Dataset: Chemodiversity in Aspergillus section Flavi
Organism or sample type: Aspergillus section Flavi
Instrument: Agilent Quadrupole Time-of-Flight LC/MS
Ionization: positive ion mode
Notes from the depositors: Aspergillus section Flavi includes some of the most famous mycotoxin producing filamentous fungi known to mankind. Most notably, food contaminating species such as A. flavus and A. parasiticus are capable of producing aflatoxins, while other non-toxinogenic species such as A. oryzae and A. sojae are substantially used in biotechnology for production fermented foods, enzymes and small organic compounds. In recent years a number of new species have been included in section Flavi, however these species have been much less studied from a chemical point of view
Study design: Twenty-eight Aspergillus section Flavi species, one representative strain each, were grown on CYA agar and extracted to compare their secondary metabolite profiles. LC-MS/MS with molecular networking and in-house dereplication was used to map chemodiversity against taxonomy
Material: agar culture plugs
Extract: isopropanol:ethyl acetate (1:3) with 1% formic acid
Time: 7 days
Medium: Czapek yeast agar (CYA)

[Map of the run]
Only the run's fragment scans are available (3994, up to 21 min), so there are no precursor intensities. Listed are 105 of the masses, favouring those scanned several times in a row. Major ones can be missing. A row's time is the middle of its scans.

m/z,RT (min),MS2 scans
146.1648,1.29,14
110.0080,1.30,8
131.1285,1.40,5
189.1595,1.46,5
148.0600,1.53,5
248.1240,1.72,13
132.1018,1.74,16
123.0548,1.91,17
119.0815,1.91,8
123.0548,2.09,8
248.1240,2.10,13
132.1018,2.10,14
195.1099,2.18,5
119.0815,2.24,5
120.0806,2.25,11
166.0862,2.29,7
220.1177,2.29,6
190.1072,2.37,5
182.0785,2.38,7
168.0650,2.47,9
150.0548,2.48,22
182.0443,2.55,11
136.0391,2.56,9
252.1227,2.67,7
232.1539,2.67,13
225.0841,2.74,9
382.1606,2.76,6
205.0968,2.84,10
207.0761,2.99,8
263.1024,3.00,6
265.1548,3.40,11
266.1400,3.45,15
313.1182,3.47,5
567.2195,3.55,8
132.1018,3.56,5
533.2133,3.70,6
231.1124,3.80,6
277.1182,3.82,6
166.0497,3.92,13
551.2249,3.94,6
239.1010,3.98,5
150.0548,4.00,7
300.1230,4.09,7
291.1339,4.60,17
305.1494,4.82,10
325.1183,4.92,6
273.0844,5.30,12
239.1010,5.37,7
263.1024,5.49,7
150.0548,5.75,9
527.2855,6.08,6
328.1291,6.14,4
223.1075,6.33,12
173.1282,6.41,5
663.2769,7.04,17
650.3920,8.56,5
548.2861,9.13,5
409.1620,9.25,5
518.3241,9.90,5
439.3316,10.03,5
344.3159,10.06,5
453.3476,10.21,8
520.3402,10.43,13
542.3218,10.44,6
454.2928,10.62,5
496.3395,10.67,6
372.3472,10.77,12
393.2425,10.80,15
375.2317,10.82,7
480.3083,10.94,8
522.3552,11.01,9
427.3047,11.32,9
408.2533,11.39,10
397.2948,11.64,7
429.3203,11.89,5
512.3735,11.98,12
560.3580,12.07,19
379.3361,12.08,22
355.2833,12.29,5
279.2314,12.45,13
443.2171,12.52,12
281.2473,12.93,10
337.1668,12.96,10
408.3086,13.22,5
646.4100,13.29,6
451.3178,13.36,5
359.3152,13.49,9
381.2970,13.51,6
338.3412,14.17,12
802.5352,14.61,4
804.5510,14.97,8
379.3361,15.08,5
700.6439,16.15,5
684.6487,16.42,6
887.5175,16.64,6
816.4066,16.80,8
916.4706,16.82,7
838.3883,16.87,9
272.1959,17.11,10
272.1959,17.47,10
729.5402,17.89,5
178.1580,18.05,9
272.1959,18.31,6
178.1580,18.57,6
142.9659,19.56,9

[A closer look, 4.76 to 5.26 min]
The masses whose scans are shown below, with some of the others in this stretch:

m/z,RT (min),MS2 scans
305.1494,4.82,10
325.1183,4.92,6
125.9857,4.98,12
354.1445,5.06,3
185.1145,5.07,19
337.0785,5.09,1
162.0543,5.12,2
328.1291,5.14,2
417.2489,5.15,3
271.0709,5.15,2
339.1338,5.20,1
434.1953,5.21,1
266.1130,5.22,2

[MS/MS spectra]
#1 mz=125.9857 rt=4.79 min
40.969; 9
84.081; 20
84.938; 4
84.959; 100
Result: Likely inorganic or metal-containing ion. Confidence 0.80.

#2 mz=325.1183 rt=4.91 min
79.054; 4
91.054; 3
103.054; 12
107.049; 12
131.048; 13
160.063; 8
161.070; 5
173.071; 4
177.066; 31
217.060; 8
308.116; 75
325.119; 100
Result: C18H17N2O4+; most likely C18H16N2O4 as [M+H]+. No structure assigned. Confidence 0.70.
Peak formulas, by exact mass: m/z 325.119 C18H17N2O4+ precursor; m/z 308.116 C18H16N2O3+•; m/z 217.060 C11H9N2O3+; m/z 177.066 C9H9N2O2+; m/z 173.071 C10H9N2O+; m/z 161.070 C9H9N2O+; m/z 160.063 C9H8N2O+•; m/z 131.048 C9H7O+; m/z 107.049 C7H7O+; m/z 103.054 C8H7+; m/z 91.054 C7H7+; m/z 79.054 C6H7+

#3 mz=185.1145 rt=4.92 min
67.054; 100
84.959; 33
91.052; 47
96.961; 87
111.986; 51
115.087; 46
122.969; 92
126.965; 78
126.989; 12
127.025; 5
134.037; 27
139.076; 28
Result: Likely inorganic or metal-containing ion. A better scan would help confirm this. Confidence 0.78.

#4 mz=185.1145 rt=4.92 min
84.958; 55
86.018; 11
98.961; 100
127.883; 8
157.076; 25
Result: Likely inorganic or metal-containing ion. A better scan would help confirm this. Confidence 0.78.

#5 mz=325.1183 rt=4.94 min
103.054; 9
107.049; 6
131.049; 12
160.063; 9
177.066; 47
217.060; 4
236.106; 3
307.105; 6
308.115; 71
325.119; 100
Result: Ion formula probably C18H17N2O4+. Confidence 0.76.
Peak formulas, by exact mass: m/z 325.119 C18H17N2O4+ precursor; m/z 308.115 C18H16N2O3+•; m/z 307.105 C18H15N2O3+ (H2O lost); m/z 236.106 C16H14NO+ (C2H3NO3 lost); m/z 217.060 C11H9N2O3+; m/z 177.066 C9H9N2O2+; m/z 160.063 C9H8N2O+•; m/z 131.049 C9H7O+; m/z 107.049 C7H7O+; m/z 103.054 C8H7+

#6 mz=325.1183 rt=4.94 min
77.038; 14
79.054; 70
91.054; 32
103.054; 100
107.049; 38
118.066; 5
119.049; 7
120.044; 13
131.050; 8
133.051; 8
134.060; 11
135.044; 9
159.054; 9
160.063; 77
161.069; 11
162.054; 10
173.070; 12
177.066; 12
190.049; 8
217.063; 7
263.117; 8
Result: C18H17N2O4+; most likely C18H16N2O4 as [M+H]+. No structure assigned. Confidence 0.83.
Peak formulas, by exact mass: m/z 263.117 C17H15N2O+ (CH2O3 lost); m/z 190.049 C10H8NO3+; m/z 177.066 C9H9N2O2+; m/z 173.070 C10H9N2O+; m/z 162.054 C9H8NO2+; m/z 160.063 C9H8N2O+•; m/z 159.054 C9H7N2O+; m/z 135.044 C8H7O2+; m/z 134.060 C8H8NO+; m/z 131.050 C9H7O+; m/z 120.044 C7H6NO+; m/z 119.049 C8H7O+; m/z 107.049 C7H7O+; m/z 103.054 C8H7+; m/z 91.054 C7H7+; m/z 79.054 C6H7+; m/z 77.038 C6H5+

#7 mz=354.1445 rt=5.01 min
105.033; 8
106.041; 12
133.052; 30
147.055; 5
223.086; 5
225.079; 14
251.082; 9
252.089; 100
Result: Ion formula probably C19H20N3O4+. Confidence 0.79.
Peak formulas, by exact mass: m/z 252.089 C15H12N2O2+•; m/z 251.082 C15H11N2O2+; m/z 225.079 C14H11NO2+•; m/z 223.086 C14H11N2O+; m/z 147.055 C8H7N2O+; m/z 133.052 C8H7NO+•; m/z 106.041 C7H6O+•; m/z 105.033 C7H5O+

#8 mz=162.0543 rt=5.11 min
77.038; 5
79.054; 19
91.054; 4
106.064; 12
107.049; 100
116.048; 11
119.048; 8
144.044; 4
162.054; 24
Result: C9H8NO2+; most likely C9H7NO2 as [M+H]+. No structure assigned. Confidence 0.77.
Possible structures for C9H7NO2 [M+H]+ (probability): 4-[(E)-2-isocyanatoethenyl]phenol, O=C=NC=Cc1ccc(O)cc1, p=13%; 4-(1,3-oxazol-5-yl)phenol, Oc1ccc(-c2cnco2)cc1, p=9%; 4-(1,3-oxazol-4-yl)phenol, Oc1ccc(-c2cocn2)cc1, p=7%; not listed, p=71%
Peak formulas, by exact mass: m/z 162.054 C9H8NO2+ precursor; m/z 144.044 C9H6NO+ (H2O lost); m/z 119.048 C8H7O+ (HNCO lost); m/z 116.048 C8H6N+ (CH2O2 lost); m/z 107.049 C7H7O+ (C2HNO lost); m/z 106.064 C7H8N+ (C2O2 lost); m/z 91.054 C7H7+ (C2HNO2 lost); m/z 79.054 C6H7+ (C3HNO2 lost); m/z 77.038 C6H5+ (C3H3NO2 lost)

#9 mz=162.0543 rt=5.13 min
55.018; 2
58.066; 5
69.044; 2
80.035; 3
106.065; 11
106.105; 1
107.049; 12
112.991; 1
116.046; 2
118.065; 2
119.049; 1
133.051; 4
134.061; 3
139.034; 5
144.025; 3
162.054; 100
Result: C9H8NO2+; most likely C9H7NO2 as [M+H]+. No structure assigned.

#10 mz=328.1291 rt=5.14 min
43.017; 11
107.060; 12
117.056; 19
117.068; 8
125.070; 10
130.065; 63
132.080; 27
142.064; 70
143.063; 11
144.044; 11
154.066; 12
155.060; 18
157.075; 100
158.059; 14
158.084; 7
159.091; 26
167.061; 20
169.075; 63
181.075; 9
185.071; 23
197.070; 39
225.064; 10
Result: Ion formula probably C17H18N3O4+. Confidence 0.70.
Peak formulas, by exact mass: m/z 225.064 C13H9N2O2+; m/z 197.070 C12H9N2O+; m/z 185.071 C11H9N2O+; m/z 181.075 C12H9N2+; m/z 169.075 C11H9N2+; m/z 167.061 C11H7N2+; m/z 159.091 C10H11N2+; m/z 158.059 C10H8NO+; m/z 157.075 C10H9N2+; m/z 155.060 C10H7N2+; m/z 154.066 C11H8N+; m/z 144.044 C9H6NO+; m/z 142.064 C10H8N+; m/z 132.080 C9H10N+; m/z 130.065 C9H8N+; m/z 125.070 C6H9N2O+; m/z 117.056 C8H7N+•; m/z 107.060 C6H7N2+

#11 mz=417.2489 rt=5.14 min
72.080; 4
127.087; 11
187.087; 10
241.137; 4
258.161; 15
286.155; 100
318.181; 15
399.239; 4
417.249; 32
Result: C22H33N4O4+; most likely C22H32N4O4 as [M+H]+. No structure assigned. Confidence 0.75.
Possible structures for C22H32N4O4 [M+H]+ (probability): CC(C)CC(NC(=O)C(NC(=O)C(N)Cc1c[nH]c2ccccc12)C(C)C)C(=O)O, p=19%; CCC(C)C(NC(=O)C(Cc1c[nH]c2ccccc12)NC(=O)C(N)C(C)C)C(=O)O, p=12%; CC(C)CC(NC(=O)C(Cc1c[nH]c2ccccc12)NC(=O)C(N)C(C)C)C(=O)O, p=9%; not listed, p=60%
Peak formulas, by exact mass: m/z 417.249 C22H33N4O4+ precursor; m/z 399.239 C22H31N4O3+ (H2O lost); m/z 318.181 C17H24N3O3+ (C5H9NO lost); m/z 286.155 C16H20N3O2+; m/z 258.161 C17H22O2+•; m/z 187.087 C11H11N2O+; m/z 127.087 C6H11N2O+; m/z 72.080 C4H10N+

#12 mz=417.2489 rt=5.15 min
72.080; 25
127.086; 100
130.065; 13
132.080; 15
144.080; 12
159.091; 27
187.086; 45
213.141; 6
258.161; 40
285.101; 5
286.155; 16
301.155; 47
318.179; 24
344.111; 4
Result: C22H33N4O4+; most likely C22H32N4O4 as [M+H]+. No structure assigned. Confidence 0.96. Class: Polypeptides.
Possible structures for C22H32N4O4 [M+H]+ (probability): CC(C)CC(NC(=O)C(Cc1c[nH]c2ccccc12)NC(=O)C(N)C(C)C)C(=O)O, p=8%; CCC(C)C(NC(=O)C(Cc1c[nH]c2ccccc12)NC(=O)C(N)C(C)C)C(=O)O, p=5%; not listed, p=87%
Peak formulas, by exact mass: m/z 318.179 C17H24N3O3+ (C5H9NO lost); m/z 301.155 C17H21N2O3+; m/z 286.155 C16H20N3O2+; m/z 258.161 C17H22O2+•; m/z 187.086 C11H11N2O+; m/z 159.091 C10H11N2+; m/z 144.080 C10H10N+; m/z 132.080 C9H10N+; m/z 130.065 C9H8N+; m/z 127.086 C6H11N2O+; m/z 72.080 C4H10N+

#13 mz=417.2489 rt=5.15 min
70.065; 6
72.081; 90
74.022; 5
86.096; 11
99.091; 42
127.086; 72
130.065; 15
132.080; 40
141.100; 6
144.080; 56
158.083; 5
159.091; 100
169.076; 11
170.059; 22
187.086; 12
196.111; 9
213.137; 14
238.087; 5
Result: C22H33N4O4+; most likely C22H32N4O4 as [M+H]+. No structure assigned. Confidence 0.92.
Possible structures for C22H32N4O4 [M+H]+ (probability): CC(C)CC(NC(=O)C(Cc1c[nH]c2ccccc12)NC(=O)C(N)C(C)C)C(=O)O, p=8%; CCC(C)C(NC(=O)C(Cc1c[nH]c2ccccc12)NC(=O)C(N)C(C)C)C(=O)O, p=5%; not listed, p=87%
Peak formulas, by exact mass: m/z 213.137 C14H17N2+; m/z 196.111 C14H14N+; m/z 187.086 C11H11N2O+; m/z 170.059 C11H8NO+; m/z 169.076 C11H9N2+; m/z 159.091 C10H11N2+; m/z 144.080 C10H10N+; m/z 132.080 C9H10N+; m/z 130.065 C9H8N+; m/z 127.086 C6H11N2O+; m/z 99.091 C5H11N2+; m/z 86.096 C5H12N+; m/z 72.081 C4H10N+; m/z 70.065 C4H8N+

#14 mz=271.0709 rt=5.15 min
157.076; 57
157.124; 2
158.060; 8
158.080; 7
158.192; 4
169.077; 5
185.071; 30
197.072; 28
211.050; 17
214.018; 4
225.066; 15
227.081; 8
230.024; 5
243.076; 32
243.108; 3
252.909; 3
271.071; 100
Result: C14H11N2O4+; most likely C14H10N2O4 as [M+H]+. No structure assigned. Confidence 0.76.
Possible structures for C14H10N2O4 [M+H]+ (probability): 1,5-diamino-4,8-dihydroxyanthracene-9,10-dione, Nc1ccc(O)c2c1C(=O)c1c(O)ccc(N)c1C2=O, p=10%; 1,8-diamino-4,5-dihydroxyanthracene-9,10-dione, Nc1ccc(O)c2c1C(=O)c1c(N)ccc(O)c1C2=O, p=6%; not listed, p=84%
Peak formulas, by exact mass: m/z 271.071 C14H11N2O4+ precursor; m/z 243.076 C13H11N2O3+ (CO lost); m/z 227.081 C13H11N2O2+ (CO2 lost); m/z 225.066 C13H9N2O2+ (CH2O2 lost); m/z 211.050 C12H7N2O2+ (C2H4O2 lost); m/z 185.071 C11H9N2O+ (C3H2O3 lost); m/z 158.060 C10H8NO+; m/z 157.076 C10H9N2+

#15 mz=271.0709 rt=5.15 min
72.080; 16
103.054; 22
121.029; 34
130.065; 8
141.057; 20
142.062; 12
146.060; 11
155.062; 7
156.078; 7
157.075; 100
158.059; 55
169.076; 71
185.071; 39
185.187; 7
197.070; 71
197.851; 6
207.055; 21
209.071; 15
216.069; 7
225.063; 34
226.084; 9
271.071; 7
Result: C14H11N2O4+; most likely C14H10N2O4 as [M+H]+. No structure assigned. Confidence 0.79.
Possible structures for C14H10N2O4 [M+H]+ (probability): Chandrananimycin B, O=C(CO)Nc1cc2nc3ccccc3oc-2cc1=O, p=22%; 5,10-diamino-2,3-dihydroxyanthracene-1,4-dione, Nc1cccc2cc3c(c(N)c12)C(=O)C(O)=C(O)C3=O, p=4%; 2-[2-(furan-3-yl)-4-oxoquinazolin-3-yl]acetic acid, O=C(O)Cn1c(-c2ccoc2)nc2ccccc2c1=O, p=4%; not listed, p=70%
Peak formulas, by exact mass: m/z 271.071 C14H11N2O4+ precursor; m/z 209.071 C13H9N2O+ (CH2O3 lost); m/z 207.055 C13H7N2O+ (CH2O2 + H2O lost); m/z 197.070 C12H9N2O+ (C2H2O3 lost); m/z 185.071 C11H9N2O+ (C3H2O3 lost); m/z 169.076 C11H9N2+; m/z 158.059 C10H8NO+; m/z 146.060 C9H8NO+; m/z 141.057 C10H7N+•; m/z 130.065 C9H8N+; m/z 103.054 C8H7+

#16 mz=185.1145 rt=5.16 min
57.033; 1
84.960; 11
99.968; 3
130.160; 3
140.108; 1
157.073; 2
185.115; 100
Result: Likely inorganic or metal-containing ion. A better scan would help confirm this. Confidence 0.78.

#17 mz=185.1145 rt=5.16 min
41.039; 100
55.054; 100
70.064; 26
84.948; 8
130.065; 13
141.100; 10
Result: Formula: undetermined. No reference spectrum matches.

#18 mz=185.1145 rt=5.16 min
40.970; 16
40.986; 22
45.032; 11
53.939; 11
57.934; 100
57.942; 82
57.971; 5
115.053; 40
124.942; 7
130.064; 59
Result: Likely inorganic or metal-containing ion. A better scan would help confirm this. Confidence 0.78.

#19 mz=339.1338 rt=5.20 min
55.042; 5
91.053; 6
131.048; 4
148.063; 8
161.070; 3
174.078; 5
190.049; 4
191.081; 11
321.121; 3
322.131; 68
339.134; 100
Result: C19H19N2O4+; most likely C19H18N2O4 as [M+H]+. No structure assigned. Confidence 0.99.
Peak formulas, by exact mass: m/z 339.134 C19H19N2O4+ precursor; m/z 322.131 C19H18N2O3+•; m/z 321.121 C19H17N2O3+ (H2O lost); m/z 191.081 C10H11N2O2+; m/z 190.049 C10H8NO3+; m/z 161.070 C9H9N2O+; m/z 148.063 C8H8N2O+•; m/z 131.048 C9H7O+; m/z 91.053 C7H7+

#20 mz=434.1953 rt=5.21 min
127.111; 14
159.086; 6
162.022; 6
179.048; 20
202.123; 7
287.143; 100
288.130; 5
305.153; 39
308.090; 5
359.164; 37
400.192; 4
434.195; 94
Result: C18H32N3O7S+; most likely C18H31N3O7S as [M+H]+. No structure assigned. Confidence 0.93.
Possible structures for C18H31N3O7S [M+H]+ (probability): CCCCCC(=O)CCSCC(NC(=O)CCC(N)C(=O)O)C(=O)NCC(=O)O (in silico), p=19%; not listed, p=81%
Peak formulas, by exact mass: m/z 434.195 C18H32N3O7S+ precursor; m/z 359.164 C16H27N2O5S+ (C2H5NO2 lost); m/z 308.090 C10H18N3O6S+; m/z 305.153 C13H25N2O4S+; m/z 287.143 C13H23N2O3S+; m/z 202.123 C13H16NO+; m/z 162.022 C5H8NO3S+; m/z 127.111 C8H15O+

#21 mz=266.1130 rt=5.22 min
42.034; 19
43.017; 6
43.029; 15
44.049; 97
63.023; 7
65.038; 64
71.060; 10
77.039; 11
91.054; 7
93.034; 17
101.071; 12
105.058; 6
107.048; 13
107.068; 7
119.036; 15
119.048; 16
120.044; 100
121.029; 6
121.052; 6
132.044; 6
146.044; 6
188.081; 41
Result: C12H16N3O4+; most likely C12H15N3O4 as [M+H]+. No structure assigned. Confidence 0.70.
Peak formulas, by exact mass: m/z 188.081 C10H10N3O+ (C2H6O3 lost); m/z 146.044 C5H8NO4+; m/z 132.044 C8H6NO+; m/z 120.044 C7H6NO+; m/z 119.048 C6H5N3+•; m/z 119.036 C7H5NO+•; m/z 107.048 C7H7O+; m/z 101.071 C4H9N2O+; m/z 93.034 C6H5O+; m/z 91.054 C7H7+; m/z 77.039 C6H5+; m/z 71.060 C3H7N2+; m/z 65.038 C5H5+; m/z 63.023 C5H3+; m/z 44.049 C2H6N+; m/z 43.017 C2H3O+; m/z 42.034 C2H4N+

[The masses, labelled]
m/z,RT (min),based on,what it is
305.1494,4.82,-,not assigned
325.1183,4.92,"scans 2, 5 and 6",probably C18H16N2O4 [M+H]+
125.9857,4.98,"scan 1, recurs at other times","probably an inorganic or metal-containing ion (perhaps background, or a peak's tail)"
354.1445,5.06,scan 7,tentatively C19H20N3O4+
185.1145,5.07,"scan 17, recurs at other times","not assigned (perhaps background, or a peak's tail)"
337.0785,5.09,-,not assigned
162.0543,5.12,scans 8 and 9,probably C9H7NO2 [M+H]+
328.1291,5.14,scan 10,tentatively C17H18N3O4+
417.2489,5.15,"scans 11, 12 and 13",probably C22H32N4O4 [M+H]+
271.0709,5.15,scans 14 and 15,probably C14H10N2O4 [M+H]+
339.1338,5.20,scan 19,probably C19H18N2O4 [M+H]+
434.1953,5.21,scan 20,probably C18H31N3O7S [M+H]+
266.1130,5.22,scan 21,probably C12H15N3O4 [M+H]+